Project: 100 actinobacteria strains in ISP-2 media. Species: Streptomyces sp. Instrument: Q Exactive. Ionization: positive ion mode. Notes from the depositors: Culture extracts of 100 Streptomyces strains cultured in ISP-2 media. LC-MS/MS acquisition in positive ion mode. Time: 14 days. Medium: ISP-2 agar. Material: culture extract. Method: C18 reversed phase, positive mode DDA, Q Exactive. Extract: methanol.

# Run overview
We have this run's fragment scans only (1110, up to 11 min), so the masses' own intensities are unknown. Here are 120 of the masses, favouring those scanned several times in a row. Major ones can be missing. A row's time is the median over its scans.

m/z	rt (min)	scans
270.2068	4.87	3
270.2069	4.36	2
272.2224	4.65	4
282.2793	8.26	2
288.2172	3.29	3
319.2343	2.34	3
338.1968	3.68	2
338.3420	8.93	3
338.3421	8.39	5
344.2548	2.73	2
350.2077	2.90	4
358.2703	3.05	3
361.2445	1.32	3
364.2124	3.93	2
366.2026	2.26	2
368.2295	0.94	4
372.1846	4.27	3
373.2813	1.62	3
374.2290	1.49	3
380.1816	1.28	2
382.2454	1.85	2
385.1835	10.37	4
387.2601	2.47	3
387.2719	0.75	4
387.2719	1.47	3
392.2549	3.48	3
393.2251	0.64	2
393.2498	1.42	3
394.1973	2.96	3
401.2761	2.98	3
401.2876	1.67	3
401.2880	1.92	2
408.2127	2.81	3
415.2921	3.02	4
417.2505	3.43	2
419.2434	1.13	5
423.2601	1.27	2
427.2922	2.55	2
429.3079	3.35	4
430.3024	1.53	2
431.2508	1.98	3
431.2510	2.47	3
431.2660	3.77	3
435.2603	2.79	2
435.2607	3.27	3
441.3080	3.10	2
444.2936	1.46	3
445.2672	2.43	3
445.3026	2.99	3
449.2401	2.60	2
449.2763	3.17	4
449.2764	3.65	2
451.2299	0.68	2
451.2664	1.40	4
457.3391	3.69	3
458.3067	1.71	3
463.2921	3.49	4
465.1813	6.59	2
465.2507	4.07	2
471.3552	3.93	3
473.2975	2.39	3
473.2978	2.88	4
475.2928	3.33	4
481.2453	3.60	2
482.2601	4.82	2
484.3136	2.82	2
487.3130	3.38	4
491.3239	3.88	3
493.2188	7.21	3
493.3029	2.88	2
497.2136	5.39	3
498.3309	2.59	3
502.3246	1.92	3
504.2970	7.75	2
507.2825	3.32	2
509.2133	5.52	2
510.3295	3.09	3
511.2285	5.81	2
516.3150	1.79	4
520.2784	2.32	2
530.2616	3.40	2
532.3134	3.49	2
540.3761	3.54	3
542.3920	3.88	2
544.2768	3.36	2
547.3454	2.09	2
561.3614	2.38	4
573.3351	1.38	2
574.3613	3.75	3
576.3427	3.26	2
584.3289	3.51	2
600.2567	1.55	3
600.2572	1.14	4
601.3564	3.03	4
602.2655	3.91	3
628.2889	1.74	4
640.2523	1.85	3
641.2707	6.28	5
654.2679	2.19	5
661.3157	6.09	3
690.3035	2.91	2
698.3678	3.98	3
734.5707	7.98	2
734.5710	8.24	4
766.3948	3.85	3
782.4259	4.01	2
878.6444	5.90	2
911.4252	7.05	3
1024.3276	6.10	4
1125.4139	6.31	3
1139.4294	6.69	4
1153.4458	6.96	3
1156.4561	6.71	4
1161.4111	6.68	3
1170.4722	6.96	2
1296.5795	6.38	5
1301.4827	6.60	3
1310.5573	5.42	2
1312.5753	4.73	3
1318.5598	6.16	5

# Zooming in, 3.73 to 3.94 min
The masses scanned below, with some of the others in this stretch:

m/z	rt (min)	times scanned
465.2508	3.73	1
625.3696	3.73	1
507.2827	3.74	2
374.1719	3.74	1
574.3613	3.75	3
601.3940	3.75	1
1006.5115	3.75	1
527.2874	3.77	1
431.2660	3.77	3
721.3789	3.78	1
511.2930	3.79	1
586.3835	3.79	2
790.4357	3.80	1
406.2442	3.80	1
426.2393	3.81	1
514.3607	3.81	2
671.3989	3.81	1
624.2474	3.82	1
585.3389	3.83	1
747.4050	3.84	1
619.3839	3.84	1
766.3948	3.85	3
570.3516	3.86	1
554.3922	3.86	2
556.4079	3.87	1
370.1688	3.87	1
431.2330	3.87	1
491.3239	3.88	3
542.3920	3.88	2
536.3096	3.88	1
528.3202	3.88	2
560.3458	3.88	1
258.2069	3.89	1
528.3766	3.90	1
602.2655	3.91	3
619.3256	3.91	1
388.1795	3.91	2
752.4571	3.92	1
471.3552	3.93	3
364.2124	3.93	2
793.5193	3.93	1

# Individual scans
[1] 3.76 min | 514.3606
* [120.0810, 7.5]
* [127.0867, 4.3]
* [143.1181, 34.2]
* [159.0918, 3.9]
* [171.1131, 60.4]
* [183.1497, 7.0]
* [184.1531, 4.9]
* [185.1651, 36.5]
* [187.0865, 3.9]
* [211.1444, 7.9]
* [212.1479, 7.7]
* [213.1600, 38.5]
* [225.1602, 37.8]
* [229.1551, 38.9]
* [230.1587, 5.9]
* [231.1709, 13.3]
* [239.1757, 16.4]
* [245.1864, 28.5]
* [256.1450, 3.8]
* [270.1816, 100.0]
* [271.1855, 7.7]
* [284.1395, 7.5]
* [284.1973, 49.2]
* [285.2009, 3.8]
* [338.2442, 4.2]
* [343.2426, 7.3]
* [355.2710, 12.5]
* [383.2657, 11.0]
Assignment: Likely formula C25H47N5O6 ([M+H]+, ion C25H48N5O6+). (p = 0.97).
Annotated peaks:
- 120.0810 C8H10N+
- 127.0867 C6H11N2O+
- 143.1181 C7H15N2O+
- 171.1131 C8H15N2O2+
- 183.1497 C10H19N2O+
- 185.1651 C10H21N2O+
- 211.1444 C11H19N2O2+
- 213.1600 C11H21N2O2+
- 225.1602 C12H21N2O2+
- 229.1551 C11H21N2O3+
- 231.1709 C11H23N2O3+
- 239.1757 C13H23N2O2+
- 245.1864 C12H25N2O3+
- 270.1816 C13H24N3O3+
- 284.1973 C14H26N3O3+
- 338.2442 C18H32N3O3+
- 355.2710 C18H35N4O3+
- 383.2657 C19H35N4O4+

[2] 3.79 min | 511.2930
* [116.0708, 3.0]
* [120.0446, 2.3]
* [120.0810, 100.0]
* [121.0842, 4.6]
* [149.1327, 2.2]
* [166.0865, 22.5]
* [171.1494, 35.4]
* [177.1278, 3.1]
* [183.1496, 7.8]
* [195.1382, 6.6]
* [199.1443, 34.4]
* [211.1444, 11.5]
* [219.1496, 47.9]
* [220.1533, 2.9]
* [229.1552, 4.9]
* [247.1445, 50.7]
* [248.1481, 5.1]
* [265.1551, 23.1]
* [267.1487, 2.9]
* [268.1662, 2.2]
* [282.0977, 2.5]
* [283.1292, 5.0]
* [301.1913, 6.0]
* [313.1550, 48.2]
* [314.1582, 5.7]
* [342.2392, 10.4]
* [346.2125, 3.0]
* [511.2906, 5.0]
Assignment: Likely formula C28H38N4O5 ([M+H]+, ion C28H39N4O5+). (p = 0.96). Likely class: Polypeptides.
Annotated peaks:
- 120.0810 C8H10N+
- 166.0865 C9H12NO2+
- 171.1494 C9H19N2O+
- 183.1496 C10H19N2O+
- 195.1382 C12H19O2+
- 199.1443 C10H19N2O2+
- 211.1444 C11H19N2O2+
- 219.1496 C13H19N2O+
- 229.1552 C11H21N2O3+
- 247.1445 C14H19N2O2+
- 265.1551 C14H21N2O3+
- 283.1292 C13H19N2O5+
- 301.1913 C18H25N2O2+
- 313.1550 C18H21N2O3+
- 342.2392 C17H32N3O4+
- 511.2906 C28H39N4O5+ (precursor)
Chance of each structure for C28H38N4O5 [M+H]+:
- CC(C)C(N)C(=O)NC(C(=O)NC(Cc1ccccc1)C(=O)NC(Cc1ccccc1)C(=O)O)C(C)C (in silico) 0.20
- Bilaid A, CC(C)C(NC(=O)C(N)Cc1ccccc1)C(=O)NC(C(=O)NC(Cc1ccccc1)C(=O)O)C(C)C 0.03
- none of these 0.77

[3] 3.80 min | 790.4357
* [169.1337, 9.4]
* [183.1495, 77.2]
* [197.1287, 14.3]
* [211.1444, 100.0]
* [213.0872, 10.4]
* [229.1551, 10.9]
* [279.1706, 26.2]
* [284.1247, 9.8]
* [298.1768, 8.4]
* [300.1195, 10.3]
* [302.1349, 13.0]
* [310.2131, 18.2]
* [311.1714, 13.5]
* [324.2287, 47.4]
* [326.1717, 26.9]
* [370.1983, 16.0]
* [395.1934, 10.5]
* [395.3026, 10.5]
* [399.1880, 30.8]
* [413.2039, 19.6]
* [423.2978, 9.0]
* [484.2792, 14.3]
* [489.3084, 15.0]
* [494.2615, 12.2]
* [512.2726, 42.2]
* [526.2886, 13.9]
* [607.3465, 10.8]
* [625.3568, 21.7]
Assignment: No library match. No formula scored well. Fragments with one fitting formula: 169.1337 C9H17N2O+.

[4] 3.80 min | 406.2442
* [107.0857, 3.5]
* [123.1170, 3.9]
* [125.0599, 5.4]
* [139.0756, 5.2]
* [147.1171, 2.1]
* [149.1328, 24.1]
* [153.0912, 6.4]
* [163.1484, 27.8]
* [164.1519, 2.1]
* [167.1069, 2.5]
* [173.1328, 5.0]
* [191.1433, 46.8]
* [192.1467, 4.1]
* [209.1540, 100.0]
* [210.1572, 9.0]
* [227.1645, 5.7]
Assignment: Likely formula C19H32O8 ([M+NH4]+, ion C19H36NO8+). (p = 0.99). Likely class: Fatty Acyls.
Annotated peaks:
- 125.0599 C7H9O2+
- 139.0756 C8H11O2+
- 149.1328 C11H17+
- 153.0912 C9H13O2+
- 163.1484 C12H19+
- 173.1328 C13H17+
- 191.1433 C13H19O+
- 209.1540 C13H21O2+
- 227.1645 C13H23O3+

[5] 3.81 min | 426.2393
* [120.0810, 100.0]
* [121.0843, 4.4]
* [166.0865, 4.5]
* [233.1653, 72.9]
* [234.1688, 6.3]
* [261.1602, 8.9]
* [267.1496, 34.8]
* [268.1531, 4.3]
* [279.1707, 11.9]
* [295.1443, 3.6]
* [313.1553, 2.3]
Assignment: Likely formula C24H31N3O4 ([M+H]+, ion C24H32N3O4+). (p = 0.97). Likely class: Polypeptides.
Annotated peaks:
- 120.0810 C8H10N+
- 166.0865 C9H12NO2+
- 233.1653 C14H21N2O+
- 261.1602 C15H21N2O2+
- 267.1496 C17H19N2O+
- 279.1707 C15H23N2O3+
Chance of each structure for C24H31N3O4 [M+H]+:
- Phe-Leu-Phe, CC(C)CC(NC(=O)C(N)Cc1ccccc1)C(=O)NC(Cc1ccccc1)C(=O)O 0.25
- Leu-Phe-Phe, CC(C)CC(N)C(=O)NC(Cc1ccccc1)C(=O)NC(Cc1ccccc1)C(=O)O 0.14
- Phe-Phe-Leu, CC(C)CC(NC(=O)C(Cc1ccccc1)NC(=O)C(N)Cc1ccccc1)C(=O)O 0.04
- Phe-Ile-Phe, CCC(C)C(NC(=O)C(N)Cc1ccccc1)C(=O)NC(Cc1ccccc1)C(=O)O 0.03
- none of these 0.54

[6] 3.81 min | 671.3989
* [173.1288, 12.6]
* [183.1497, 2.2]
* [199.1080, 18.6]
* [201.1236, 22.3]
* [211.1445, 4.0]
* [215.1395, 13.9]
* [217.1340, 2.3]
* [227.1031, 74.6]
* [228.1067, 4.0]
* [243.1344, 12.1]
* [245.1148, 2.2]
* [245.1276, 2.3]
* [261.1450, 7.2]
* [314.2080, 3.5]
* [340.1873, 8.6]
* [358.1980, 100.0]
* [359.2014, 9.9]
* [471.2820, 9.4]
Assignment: Likely formula C31H54N6O10 ([M+H]+, ion C31H55N6O10+). (p = 0.87).
Annotated peaks:
- 173.1288 C8H17N2O2+
- 199.1080 C9H15N2O3+
- 201.1236 C9H17N2O3+
- 211.1445 C11H19N2O2+
- 215.1395 C10H19N2O3+
- 227.1031 C10H15N2O4+
- 243.1344 C11H19N2O4+
- 261.1450 C11H21N2O5+
- 340.1873 C16H26N3O5+
- 358.1980 C16H28N3O6+
- 471.2820 C22H39N4O7+

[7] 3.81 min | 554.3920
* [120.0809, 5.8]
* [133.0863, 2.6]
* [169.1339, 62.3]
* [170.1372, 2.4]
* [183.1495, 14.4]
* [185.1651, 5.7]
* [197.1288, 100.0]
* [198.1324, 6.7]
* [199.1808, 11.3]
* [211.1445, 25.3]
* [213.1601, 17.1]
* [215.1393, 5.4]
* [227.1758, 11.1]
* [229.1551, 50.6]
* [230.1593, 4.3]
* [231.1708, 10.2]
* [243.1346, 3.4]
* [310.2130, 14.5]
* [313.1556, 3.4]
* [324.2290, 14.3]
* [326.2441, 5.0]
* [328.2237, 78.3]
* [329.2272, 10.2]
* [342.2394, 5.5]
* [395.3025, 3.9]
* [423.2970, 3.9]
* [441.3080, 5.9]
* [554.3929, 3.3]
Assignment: Likely formula C28H51N5O6 ([M+H]+, ion C28H52N5O6+). (p = 0.98). Likely class: Polypeptides.
Annotated peaks:
- 120.0809 C8H10N+
- 169.1339 C9H17N2O+
- 183.1495 C10H19N2O+
- 185.1651 C10H21N2O+
- 197.1288 C10H17N2O2+
- 199.1808 C11H23N2O+
- 211.1445 C11H19N2O2+
- 213.1601 C11H21N2O2+
- 215.1393 C10H19N2O3+
- 227.1758 C12H23N2O2+
- 229.1551 C11H21N2O3+
- 231.1708 C11H23N2O3+
- 310.2130 C16H28N3O3+
- 324.2290 C17H30N3O3+
- 326.2441 C17H32N3O3+
- 328.2237 C16H30N3O4+
- 342.2394 C17H32N3O4+
- 441.3080 C22H41N4O5+
- 554.3929 C28H52N5O6+ (precursor)

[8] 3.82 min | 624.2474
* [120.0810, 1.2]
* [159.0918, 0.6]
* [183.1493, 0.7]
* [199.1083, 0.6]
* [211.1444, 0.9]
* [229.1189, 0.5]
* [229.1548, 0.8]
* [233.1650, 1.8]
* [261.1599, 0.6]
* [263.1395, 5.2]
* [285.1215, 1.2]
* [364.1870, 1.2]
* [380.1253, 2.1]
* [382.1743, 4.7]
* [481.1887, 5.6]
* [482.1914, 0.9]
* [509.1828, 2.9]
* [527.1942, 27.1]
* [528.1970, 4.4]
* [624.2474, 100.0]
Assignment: Likely formula C29H39N5O7S ([M+Na]+, ion C29H39N5NaO7S+). (p = 0.97).
Annotated peaks:
- 120.0810 C8H10N+
- 233.1650 C14H21N2O+
- 263.1395 C14H19N2O3+
- 285.1215 C14H18N2NaO3+
- 481.1887 C23H30N4NaO4S+
- 509.1828 C24H30N4NaO5S+
- 527.1942 C24H32N4NaO6S+ (C5H7NO lost)
- 624.2474 C29H39N5NaO7S+ (precursor)

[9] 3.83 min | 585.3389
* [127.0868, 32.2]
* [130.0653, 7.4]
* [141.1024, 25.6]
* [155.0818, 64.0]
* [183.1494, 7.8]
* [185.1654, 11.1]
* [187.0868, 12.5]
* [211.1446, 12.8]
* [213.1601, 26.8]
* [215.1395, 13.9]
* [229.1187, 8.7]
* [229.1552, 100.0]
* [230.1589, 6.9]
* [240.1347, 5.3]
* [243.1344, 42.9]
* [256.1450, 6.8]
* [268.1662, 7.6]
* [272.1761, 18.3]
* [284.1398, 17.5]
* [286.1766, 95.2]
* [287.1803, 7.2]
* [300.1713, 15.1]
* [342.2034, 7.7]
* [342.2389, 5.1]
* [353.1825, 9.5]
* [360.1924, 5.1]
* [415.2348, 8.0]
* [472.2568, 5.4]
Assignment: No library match. No formula scored well. Fragments with one fitting formula: 155.0818 C7H11N2O2+, 141.1024 C7H13N2O+, 130.0653 C9H8N+, 127.0868 C6H11N2O+.

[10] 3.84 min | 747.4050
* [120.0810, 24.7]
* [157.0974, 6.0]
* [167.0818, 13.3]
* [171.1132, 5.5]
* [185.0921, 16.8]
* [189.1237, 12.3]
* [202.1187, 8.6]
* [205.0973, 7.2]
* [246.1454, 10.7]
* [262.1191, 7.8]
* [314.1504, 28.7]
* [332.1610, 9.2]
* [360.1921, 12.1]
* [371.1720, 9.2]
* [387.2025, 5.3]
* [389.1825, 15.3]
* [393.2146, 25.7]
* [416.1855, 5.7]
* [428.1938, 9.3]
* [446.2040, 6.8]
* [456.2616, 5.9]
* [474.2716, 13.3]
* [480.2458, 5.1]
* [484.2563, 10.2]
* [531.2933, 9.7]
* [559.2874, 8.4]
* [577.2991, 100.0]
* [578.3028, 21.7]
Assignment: Likely formula C35H54N8O10 ([M+H]+, ion C35H55N8O10+). (p = 0.88). Likely class: Polypeptides.
Annotated peaks:
- 120.0810 C8H10N+
- 157.0974 C7H13N2O2+
- 167.0818 C8H11N2O2+
- 171.1132 C8H15N2O2+
- 185.0921 C8H13N2O3+
- 189.1237 C8H17N2O3+
- 202.1187 C8H16N3O3+
- 205.0973 C11H13N2O2+
- 246.1454 C10H20N3O4+
- 262.1191 C13H16N3O3+
- 314.1504 C17H20N3O3+
- 332.1610 C17H22N3O4+
- 360.1921 C19H26N3O4+
- 428.1938 C21H26N5O5+
- 456.2616 C24H34N5O4+
- 480.2458 C22H34N5O7+
- 559.2874 C27H39N6O7+
- 577.2991 C27H41N6O8+

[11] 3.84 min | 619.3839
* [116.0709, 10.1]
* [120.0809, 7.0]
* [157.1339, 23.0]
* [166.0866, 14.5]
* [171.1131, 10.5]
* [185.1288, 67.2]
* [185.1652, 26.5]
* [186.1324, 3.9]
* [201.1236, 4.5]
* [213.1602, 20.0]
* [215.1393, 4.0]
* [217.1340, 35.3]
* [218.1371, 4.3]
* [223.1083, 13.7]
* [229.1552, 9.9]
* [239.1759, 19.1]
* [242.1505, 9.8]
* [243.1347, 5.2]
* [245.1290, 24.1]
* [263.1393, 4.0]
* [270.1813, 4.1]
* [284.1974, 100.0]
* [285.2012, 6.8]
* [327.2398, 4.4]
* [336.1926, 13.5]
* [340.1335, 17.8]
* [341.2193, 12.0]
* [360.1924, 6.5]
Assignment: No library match. No formula scored well. Fragments with one fitting formula: 171.1131 C8H15N2O2+, 166.0866 C9H12NO2+, 157.1339 C8H17N2O+, 120.0809 C8H10N+, 116.0709 C5H10NO2+.

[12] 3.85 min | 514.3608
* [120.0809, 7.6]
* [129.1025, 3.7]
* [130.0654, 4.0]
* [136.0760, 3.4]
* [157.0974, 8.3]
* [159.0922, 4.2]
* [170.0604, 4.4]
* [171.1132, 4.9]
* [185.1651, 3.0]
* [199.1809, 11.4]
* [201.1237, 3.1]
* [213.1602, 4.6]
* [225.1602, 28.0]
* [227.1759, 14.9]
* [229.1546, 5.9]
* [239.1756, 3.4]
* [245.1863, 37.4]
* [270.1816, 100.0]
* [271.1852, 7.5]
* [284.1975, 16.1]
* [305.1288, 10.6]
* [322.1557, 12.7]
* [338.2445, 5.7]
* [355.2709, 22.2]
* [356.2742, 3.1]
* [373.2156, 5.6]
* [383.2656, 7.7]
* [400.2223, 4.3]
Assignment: Likely formula C25H47N5O6 ([M+H]+, ion C25H48N5O6+). (p = 0.98).
Annotated peaks:
- 120.0809 C8H10N+
- 130.0654 C9H8N+
- 157.0974 C7H13N2O2+
- 159.0922 C10H11N2+
- 170.0604 C11H8NO+
- 171.1132 C8H15N2O2+
- 199.1809 C11H23N2O+
- 213.1602 C11H21N2O2+
- 225.1602 C12H21N2O2+
- 227.1759 C12H23N2O2+
- 229.1546 C11H21N2O3+
- 245.1863 C12H25N2O3+
- 270.1816 C13H24N3O3+
- 284.1975 C14H26N3O3+
- 338.2445 C18H32N3O3+
- 355.2709 C18H35N4O3+
- 383.2656 C19H35N4O4+

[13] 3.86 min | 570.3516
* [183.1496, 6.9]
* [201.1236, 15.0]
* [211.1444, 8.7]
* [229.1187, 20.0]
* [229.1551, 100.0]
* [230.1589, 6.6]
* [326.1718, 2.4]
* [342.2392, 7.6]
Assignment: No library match. Formula candidates: C30H49N3NaO6+ 0.37.

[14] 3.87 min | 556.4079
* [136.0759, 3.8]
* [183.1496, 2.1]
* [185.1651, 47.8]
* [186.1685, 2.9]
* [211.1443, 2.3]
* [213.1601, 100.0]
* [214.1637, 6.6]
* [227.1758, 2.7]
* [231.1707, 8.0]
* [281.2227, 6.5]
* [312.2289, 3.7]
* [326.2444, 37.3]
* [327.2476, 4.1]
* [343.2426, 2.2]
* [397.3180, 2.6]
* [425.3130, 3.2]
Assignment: Likely formula C28H53N5O6 ([M+H]+, ion C28H54N5O6+). (p = 0.94).
Annotated peaks:
- 185.1651 C10H21N2O+
- 213.1601 C11H21N2O2+
- 231.1707 C11H23N2O3+
- 281.2227 C16H29N2O2+
- 326.2444 C17H32N3O3+

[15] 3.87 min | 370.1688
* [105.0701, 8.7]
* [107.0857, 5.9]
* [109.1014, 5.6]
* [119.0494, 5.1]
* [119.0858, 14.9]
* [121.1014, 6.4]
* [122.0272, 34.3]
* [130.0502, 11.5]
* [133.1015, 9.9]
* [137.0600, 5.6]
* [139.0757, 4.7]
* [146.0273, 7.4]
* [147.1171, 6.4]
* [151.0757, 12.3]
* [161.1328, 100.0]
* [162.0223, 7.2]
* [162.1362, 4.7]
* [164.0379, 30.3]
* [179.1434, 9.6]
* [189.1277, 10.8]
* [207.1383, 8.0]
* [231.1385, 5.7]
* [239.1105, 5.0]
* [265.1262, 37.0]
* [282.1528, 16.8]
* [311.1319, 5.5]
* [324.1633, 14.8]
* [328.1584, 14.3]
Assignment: Likely formula C18H27NO5S ([M+H]+, ion C18H28NO5S+). (p = 0.98). Likely class: Carboxylic acids and derivatives.
Annotated peaks:
- 105.0701 C8H9+
- 107.0857 C8H11+
- 109.1014 C8H13+
- 119.0494 C8H7O+
- 119.0858 C9H11+
- 121.1014 C9H13+
- 122.0272 C3H8NO2S+
- 130.0502 C5H8NO3+
- 133.1015 C10H13+
- 137.0600 C8H9O2+
- 139.0757 C8H11O2+
- 146.0273 C5H8NO2S+
- 147.1171 C11H15+
- 151.0757 C9H11O2+
- 161.1328 C12H17+
- 162.0223 C5H8NO3S+
- 164.0379 C5H10NO3S+
- 179.1434 C12H19O+
- 189.1277 C13H17O+
- 207.1383 C13H19O2+
- 231.1385 C15H19O2+
- 239.1105 C13H19O2S+
- 265.1262 C15H21O2S+
- 282.1528 C15H24NO2S+ (C3H4O3 lost)
- 311.1319 C16H23O4S+ (C2H5NO lost)
- 324.1633 C17H26NO3S+ (CH2O2 lost)
- 328.1584 C16H26NO4S+ (C2H2O lost)

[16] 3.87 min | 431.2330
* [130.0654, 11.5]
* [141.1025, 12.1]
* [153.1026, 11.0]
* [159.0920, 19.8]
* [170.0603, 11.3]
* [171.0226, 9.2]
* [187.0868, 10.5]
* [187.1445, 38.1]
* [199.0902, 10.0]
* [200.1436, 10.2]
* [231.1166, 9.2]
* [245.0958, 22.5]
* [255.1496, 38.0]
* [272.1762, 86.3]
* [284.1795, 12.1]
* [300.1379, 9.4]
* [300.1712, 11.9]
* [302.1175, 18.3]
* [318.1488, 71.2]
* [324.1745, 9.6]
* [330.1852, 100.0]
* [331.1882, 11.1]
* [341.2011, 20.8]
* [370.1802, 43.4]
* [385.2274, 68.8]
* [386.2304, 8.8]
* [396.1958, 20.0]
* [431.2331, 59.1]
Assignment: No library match. Formula candidates: C19H35N4O5S+ 0.70. Top candidate: [M+H]+ of C19H34N4O5S. If C19H35N4O5S+: fragment formulas: 396.1958 C19H30N3O4S+, 385.2274 C18H33N4O3S+, 370.1802 C17H28N3O4S+, 341.2011 C16H29N4O2S+, 330.1852 C15H28N3O3S+, 324.1745 C16H26N3O2S+, 318.1488 C13H24N3O4S+, 302.1175 C12H20N3O4S+, 300.1712 C17H22N3O2+, 300.1379 C13H22N3O3S+, 284.1795 C14H26N3OS+, 272.1762 C16H22N3O+, 245.0958 C10H17N2O3S+, 200.1436 C14H18N+, 199.0902 C9H15N2OS+, 187.1445 C9H19N2O2+, 187.0868 C11H11N2O+, 159.0920 C10H11N2+, 153.1026 C8H13N2O+, 141.1025 C7H13N2O+, 130.0654 C9H8N+. Losses from the precursor: H2O + NH3 to 396.1958, CH2O2 to 385.2274.

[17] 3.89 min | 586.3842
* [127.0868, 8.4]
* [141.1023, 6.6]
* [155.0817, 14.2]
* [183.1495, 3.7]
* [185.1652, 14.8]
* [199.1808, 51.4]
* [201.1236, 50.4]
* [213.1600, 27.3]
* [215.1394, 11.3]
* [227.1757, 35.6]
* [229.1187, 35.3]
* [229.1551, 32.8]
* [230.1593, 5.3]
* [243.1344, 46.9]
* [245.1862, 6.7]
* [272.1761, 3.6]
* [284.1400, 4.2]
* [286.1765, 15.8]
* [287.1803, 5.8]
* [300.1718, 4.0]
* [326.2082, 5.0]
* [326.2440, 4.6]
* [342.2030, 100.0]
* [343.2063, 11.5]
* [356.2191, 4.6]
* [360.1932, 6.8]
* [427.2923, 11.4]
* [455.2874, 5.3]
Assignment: Likely formula C28H51N5O8 ([M+H]+, ion C28H52N5O8+). A better scan would help confirm this. (p = 0.71).
Annotated peaks:
- 127.0868 C6H11N2O+
- 141.1023 C7H13N2O+
- 155.0817 C7H11N2O2+
- 185.1652 C10H21N2O+
- 199.1808 C11H23N2O+
- 201.1236 C9H17N2O3+
- 213.1600 C11H21N2O2+
- 215.1394 C10H19N2O3+
- 227.1757 C12H23N2O2+
- 229.1187 C10H17N2O4+
- 229.1551 C11H21N2O3+
- 243.1344 C11H19N2O4+
- 245.1862 C12H25N2O3+
- 284.1400 C16H18N3O2+
- 286.1765 C13H24N3O4+
- 300.1718 C17H22N3O2+
- 326.2082 C16H28N3O4+
- 326.2440 C17H32N3O3+
- 342.2030 C16H28N3O5+
- 356.2191 C17H30N3O5+
- 427.2923 C21H39N4O5+
- 455.2874 C22H39N4O6+

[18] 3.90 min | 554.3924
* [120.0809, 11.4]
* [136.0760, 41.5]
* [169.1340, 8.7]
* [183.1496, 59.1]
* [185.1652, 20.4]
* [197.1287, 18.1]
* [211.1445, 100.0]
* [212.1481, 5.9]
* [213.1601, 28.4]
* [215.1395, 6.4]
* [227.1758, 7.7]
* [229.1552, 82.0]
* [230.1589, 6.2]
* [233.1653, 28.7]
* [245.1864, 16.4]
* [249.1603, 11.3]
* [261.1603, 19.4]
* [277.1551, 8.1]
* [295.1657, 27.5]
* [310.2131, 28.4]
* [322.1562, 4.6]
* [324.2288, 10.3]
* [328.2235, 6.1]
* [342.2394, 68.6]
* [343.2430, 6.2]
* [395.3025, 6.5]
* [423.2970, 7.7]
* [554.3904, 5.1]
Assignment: Likely formula C28H51N5O6 ([M+H]+, ion C28H52N5O6+). (p = 0.94).
Annotated peaks:
- 120.0809 C8H10N+
- 136.0760 C8H10NO+
- 169.1340 C9H17N2O+
- 183.1496 C10H19N2O+
- 185.1652 C10H21N2O+
- 197.1287 C10H17N2O2+
- 211.1445 C11H19N2O2+
- 213.1601 C11H21N2O2+
- 215.1395 C10H19N2O3+
- 227.1758 C12H23N2O2+
- 229.1552 C11H21N2O3+
- 233.1653 C14H21N2O+
- 245.1864 C12H25N2O3+
- 249.1603 C14H21N2O2+
- 261.1603 C15H21N2O2+
- 277.1551 C15H21N2O3+
- 295.1657 C15H23N2O4+
- 310.2131 C16H28N3O3+
- 324.2288 C17H30N3O3+
- 328.2235 C16H30N3O4+
- 342.2394 C17H32N3O4+
- 395.3025 C21H39N4O3+
- 423.2970 C22H39N4O4+
- 554.3904 C28H52N5O6+ (precursor)

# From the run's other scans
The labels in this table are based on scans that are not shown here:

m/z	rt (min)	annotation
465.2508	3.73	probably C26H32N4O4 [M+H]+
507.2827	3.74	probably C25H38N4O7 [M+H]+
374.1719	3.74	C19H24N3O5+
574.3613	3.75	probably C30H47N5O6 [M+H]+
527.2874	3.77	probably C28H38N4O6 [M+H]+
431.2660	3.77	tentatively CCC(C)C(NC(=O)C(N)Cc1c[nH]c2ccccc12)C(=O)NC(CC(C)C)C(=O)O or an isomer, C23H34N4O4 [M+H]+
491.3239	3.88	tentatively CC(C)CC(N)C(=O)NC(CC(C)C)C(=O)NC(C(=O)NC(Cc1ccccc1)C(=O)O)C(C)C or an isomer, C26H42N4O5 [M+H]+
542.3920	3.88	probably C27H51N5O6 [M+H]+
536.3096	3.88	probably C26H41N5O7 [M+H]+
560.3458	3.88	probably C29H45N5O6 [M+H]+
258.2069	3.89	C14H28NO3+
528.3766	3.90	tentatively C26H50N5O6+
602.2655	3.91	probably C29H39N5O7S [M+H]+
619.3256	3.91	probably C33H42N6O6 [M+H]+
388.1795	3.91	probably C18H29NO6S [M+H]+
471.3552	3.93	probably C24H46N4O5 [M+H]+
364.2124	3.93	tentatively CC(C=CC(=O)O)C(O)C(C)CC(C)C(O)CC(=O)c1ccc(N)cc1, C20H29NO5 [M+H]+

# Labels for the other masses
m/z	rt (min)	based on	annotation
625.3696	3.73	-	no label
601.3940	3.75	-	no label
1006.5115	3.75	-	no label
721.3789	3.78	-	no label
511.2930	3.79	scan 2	probably C28H38N4O5 [M+H]+
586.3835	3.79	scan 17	probably C28H51N5O8 [M+H]+
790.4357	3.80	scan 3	no label
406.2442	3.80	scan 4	probably C19H32O8 [M+NH4]+
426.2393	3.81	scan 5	probably C24H31N3O4 [M+H]+
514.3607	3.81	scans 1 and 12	probably C25H47N5O6 [M+H]+
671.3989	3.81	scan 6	probably C31H54N6O10 [M+H]+
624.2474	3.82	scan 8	probably C29H39N5O7S [M+Na]+
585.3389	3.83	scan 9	no label
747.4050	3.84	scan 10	probably C35H54N8O10 [M+H]+
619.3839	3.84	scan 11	no label
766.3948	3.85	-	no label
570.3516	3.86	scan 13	no label
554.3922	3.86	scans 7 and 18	probably C28H51N5O6 [M+H]+
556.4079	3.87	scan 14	probably C28H53N5O6 [M+H]+
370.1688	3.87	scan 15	probably C18H27NO5S [M+H]+
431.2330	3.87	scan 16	no label
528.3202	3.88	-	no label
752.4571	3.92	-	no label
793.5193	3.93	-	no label